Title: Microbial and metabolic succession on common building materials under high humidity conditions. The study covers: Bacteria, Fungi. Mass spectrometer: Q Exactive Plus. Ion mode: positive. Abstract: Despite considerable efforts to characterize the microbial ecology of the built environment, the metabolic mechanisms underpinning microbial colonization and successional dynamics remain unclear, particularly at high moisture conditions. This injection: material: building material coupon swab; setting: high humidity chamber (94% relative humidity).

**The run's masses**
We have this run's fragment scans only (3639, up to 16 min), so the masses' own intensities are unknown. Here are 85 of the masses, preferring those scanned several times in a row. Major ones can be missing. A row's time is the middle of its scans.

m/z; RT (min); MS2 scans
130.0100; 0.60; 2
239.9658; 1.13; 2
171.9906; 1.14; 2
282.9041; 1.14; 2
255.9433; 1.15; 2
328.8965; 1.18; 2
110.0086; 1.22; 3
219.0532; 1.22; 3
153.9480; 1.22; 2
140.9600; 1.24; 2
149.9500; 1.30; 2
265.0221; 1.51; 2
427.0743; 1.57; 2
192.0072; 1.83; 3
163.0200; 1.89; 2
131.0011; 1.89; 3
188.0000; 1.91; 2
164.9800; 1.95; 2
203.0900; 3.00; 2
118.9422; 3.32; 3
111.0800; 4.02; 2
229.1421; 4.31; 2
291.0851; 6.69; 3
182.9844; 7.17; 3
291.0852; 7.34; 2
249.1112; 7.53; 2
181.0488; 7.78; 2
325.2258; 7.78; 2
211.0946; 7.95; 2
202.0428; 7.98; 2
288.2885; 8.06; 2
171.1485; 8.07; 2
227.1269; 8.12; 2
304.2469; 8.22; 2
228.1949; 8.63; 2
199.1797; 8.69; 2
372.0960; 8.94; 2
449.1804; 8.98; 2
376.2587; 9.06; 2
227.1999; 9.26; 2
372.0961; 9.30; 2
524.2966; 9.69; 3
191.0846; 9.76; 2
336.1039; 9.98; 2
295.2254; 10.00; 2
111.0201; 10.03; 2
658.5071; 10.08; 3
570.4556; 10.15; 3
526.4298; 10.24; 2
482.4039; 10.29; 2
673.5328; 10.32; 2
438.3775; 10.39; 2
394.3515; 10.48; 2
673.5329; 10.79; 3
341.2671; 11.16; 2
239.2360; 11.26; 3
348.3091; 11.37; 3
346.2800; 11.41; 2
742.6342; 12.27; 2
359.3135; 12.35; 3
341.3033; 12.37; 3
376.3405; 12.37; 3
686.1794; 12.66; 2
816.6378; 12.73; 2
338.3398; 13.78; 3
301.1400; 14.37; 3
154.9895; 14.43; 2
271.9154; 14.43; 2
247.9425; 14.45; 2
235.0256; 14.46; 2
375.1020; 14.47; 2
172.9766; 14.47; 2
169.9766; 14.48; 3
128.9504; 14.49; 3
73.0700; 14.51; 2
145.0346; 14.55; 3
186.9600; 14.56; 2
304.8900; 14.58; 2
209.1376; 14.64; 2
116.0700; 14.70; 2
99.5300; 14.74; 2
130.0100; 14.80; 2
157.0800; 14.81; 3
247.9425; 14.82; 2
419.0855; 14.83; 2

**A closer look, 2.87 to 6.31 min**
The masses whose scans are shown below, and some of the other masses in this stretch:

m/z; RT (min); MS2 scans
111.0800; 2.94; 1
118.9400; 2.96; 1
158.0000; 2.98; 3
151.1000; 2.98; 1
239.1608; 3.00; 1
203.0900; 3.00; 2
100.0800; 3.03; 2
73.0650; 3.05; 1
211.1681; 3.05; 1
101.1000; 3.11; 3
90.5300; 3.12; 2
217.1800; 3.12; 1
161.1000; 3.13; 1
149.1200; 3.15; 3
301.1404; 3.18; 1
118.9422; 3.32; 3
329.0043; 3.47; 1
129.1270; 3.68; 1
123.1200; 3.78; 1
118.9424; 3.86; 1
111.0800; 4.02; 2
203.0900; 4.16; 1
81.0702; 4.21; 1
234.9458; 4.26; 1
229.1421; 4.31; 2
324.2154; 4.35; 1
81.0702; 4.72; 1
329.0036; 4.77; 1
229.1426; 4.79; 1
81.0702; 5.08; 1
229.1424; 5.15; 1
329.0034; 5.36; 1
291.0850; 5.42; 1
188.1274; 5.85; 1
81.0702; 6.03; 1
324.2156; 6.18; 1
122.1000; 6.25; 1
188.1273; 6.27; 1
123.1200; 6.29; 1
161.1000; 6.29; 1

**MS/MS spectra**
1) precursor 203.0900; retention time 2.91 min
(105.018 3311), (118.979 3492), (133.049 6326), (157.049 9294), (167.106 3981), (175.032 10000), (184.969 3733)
Mass differences fit C2H6O to 157.049. The ion is C9H15O5+. This scan alone may not settle the call.

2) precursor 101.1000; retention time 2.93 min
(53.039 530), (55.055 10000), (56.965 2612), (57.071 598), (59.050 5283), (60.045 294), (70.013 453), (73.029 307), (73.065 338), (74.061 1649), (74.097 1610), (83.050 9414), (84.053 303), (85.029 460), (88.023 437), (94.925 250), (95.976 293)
No confident match or formula.

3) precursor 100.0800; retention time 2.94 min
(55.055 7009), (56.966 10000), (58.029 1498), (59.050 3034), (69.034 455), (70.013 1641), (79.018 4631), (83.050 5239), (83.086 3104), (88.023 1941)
Unassigned.

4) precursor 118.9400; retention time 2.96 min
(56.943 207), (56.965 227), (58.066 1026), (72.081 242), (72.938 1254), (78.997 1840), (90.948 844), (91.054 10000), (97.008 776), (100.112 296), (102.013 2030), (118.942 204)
Unassigned.

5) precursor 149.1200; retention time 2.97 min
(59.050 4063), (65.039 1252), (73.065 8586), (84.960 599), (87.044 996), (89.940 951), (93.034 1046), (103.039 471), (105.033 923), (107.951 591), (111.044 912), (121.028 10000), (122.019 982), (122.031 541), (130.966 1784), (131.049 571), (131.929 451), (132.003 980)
Unassigned.

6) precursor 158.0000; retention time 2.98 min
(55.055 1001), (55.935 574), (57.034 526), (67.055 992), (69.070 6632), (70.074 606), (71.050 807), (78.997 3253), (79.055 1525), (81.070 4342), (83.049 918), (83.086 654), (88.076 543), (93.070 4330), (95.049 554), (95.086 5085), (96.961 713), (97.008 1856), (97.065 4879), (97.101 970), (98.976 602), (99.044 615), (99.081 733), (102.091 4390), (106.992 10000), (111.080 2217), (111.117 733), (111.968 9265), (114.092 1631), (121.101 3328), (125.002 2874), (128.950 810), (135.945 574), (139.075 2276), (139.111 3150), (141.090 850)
Low-mass fragments fit 57.034 C3H5O+.

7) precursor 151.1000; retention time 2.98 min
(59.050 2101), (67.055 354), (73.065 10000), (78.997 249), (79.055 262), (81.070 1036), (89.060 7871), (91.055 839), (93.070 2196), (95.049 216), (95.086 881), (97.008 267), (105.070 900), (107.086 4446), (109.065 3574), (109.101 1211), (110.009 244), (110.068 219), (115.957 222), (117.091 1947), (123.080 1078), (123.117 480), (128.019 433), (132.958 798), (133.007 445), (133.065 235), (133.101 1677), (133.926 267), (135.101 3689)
Low-mass fragments fit 109.101 C8H13+, 107.086 C8H11+, 105.070 C8H9+, 93.070 C7H9+, 81.070 C6H9+.

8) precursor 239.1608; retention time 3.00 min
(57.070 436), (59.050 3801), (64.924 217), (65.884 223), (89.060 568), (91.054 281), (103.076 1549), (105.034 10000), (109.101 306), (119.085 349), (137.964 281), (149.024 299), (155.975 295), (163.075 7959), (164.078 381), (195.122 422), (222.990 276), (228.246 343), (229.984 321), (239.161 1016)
Ion formula probably C12H24NaO3+. This ion alone may not settle the call.

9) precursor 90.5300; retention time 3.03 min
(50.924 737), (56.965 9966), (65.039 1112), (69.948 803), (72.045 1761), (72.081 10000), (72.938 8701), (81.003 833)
Unknown.

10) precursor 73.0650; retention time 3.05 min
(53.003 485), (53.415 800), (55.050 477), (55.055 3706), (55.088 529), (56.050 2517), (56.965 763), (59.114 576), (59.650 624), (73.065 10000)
Mass differences fit H2O to 55.055. The ion is C4H9O+. This scan alone may not settle the call.

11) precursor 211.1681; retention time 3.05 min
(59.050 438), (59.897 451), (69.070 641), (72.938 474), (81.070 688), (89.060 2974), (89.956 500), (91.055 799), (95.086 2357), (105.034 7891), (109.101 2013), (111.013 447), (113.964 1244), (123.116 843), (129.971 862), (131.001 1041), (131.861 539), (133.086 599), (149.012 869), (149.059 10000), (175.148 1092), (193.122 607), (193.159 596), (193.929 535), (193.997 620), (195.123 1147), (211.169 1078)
Mass differences fit 2 H2O to 175.148. Assigned product ions: 175.148 C13H19+, 123.116 C9H15+, 109.101 C8H13+, 95.086 C7H11+, 91.055 C7H7+, 81.070 C6H9+. C13H23O2+; most likely C13H22O2 as [M+H]+. No structure assigned.

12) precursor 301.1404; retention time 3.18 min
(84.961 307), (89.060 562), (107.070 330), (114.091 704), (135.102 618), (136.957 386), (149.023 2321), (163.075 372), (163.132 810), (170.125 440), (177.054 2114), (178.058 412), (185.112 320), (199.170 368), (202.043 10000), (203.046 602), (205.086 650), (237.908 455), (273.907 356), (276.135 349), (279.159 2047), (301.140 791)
Low-mass fragments fit 163.132 C8H19O3+, 89.060 C4H9O2+. Candidate ion formulas, none certain: C18H21O4+ 0.32.

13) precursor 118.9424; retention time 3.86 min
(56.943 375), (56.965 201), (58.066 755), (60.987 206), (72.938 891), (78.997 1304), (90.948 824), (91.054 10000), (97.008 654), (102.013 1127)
No annotation.

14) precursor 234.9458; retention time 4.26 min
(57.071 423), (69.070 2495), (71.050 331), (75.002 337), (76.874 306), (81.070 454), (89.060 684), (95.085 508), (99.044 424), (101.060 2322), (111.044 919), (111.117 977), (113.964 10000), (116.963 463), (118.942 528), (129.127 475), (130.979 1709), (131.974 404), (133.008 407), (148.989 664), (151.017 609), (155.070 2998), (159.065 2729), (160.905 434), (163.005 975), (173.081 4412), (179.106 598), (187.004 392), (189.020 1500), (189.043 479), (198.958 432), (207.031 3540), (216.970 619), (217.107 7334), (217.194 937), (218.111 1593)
Unassigned.

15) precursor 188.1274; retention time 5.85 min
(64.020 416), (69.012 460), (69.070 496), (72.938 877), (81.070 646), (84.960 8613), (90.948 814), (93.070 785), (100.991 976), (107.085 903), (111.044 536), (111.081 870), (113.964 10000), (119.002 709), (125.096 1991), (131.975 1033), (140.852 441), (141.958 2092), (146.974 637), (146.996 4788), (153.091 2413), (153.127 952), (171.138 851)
Mass differences fit H2O + NH3 to 153.091. Assigned ions: 153.091 C9H13O2+, 125.096 C8H13O+. C9H18NO3+; most likely C9H14O3 as [M+NH4]+. No structure assigned. Some main peaks are unassigned, so the spectrum may be mixed.

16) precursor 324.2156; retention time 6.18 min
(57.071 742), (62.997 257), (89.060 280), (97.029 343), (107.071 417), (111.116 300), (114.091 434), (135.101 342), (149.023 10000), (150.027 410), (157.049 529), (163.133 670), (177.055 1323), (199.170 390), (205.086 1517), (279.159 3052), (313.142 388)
Mass differences fit C2H7N to 279.159. Peaks explained: 279.159 C16H23O4+, 177.055 C10H9O3+, 149.023 C8H5O3+, 57.071 C4H9+. [M+NH4]+ of C18H26O4; probably Dipentyl phthalate, CCCCCOC(=O)c1ccccc1C(=O)OCCCCC or a near isomer. Estimated probability 0.87. Class: Benzene and substituted derivatives.
Chance of each structure for C18H26O4 [M+NH4]+:
  Dipentyl phthalate, CCCCCOC(=O)c1ccccc1C(=O)OCCCCC: 30%
  Decyl hydrogen phthalate, CCCCCCCCCCOC(=O)c1ccccc1C(=O)O: 3%
  other: 67%

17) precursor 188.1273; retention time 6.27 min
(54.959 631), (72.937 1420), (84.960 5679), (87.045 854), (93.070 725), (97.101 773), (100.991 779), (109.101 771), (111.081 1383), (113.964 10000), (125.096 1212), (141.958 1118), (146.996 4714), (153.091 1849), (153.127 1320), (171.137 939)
Mass differences fit H2O + NH3 to 153.091. Peaks explained: 153.091 C9H13O2+, 125.096 C8H13O+, 111.081 C7H11O+, 87.045 C4H7O2+. C9H18NO3+; most likely C9H14O3 as [M+NH4]+. No structure assigned. Some main peaks are unassigned, so the spectrum may be mixed.

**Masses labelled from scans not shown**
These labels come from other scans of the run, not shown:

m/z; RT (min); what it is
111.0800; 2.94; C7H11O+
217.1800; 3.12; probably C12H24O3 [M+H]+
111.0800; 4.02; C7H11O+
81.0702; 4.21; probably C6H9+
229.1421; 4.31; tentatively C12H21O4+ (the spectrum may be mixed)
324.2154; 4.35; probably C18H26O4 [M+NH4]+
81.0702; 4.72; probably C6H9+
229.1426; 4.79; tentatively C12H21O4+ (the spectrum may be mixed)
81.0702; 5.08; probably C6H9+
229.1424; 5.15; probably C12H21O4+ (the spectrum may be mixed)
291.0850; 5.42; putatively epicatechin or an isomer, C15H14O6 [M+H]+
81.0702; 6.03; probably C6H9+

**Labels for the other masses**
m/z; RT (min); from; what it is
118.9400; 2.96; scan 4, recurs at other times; unknown (perhaps background, or a peak's tail)
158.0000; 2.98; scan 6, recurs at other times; unknown (perhaps background, or a peak's tail)
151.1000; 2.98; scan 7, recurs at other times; unknown (perhaps background, or a peak's tail)
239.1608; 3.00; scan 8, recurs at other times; tentatively C12H24NaO3+ (perhaps background, or a peak's tail)
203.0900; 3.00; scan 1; probably C9H15O5+
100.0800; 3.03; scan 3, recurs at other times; unknown (perhaps background, or a peak's tail)
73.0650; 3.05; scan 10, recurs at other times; probably C4H9O+ (perhaps background, or a peak's tail)
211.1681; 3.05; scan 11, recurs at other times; probably C13H22O2 [M+H]+ (perhaps background, or a peak's tail)
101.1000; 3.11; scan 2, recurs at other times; unknown (perhaps background, or a peak's tail)
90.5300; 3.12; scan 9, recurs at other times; unknown (perhaps background, or a peak's tail)
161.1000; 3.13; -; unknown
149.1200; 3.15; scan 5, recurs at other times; unknown (perhaps background, or a peak's tail)
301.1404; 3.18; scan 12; unknown
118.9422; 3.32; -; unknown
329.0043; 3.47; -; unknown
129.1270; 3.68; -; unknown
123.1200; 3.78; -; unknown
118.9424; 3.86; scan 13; unknown
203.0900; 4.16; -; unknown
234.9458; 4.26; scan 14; unknown
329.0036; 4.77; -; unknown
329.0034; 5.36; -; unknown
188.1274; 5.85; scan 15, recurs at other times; probably C9H14O3 [M+NH4]+ (the spectrum may be mixed) (perhaps background, or a peak's tail)
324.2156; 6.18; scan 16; likely Dipentyl phthalate or an isomer, C18H26O4 [M+NH4]+, usually a lab contaminant
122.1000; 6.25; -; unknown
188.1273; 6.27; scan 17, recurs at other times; probably C9H14O3 [M+NH4]+ (the spectrum may be mixed) (perhaps background, or a peak's tail)
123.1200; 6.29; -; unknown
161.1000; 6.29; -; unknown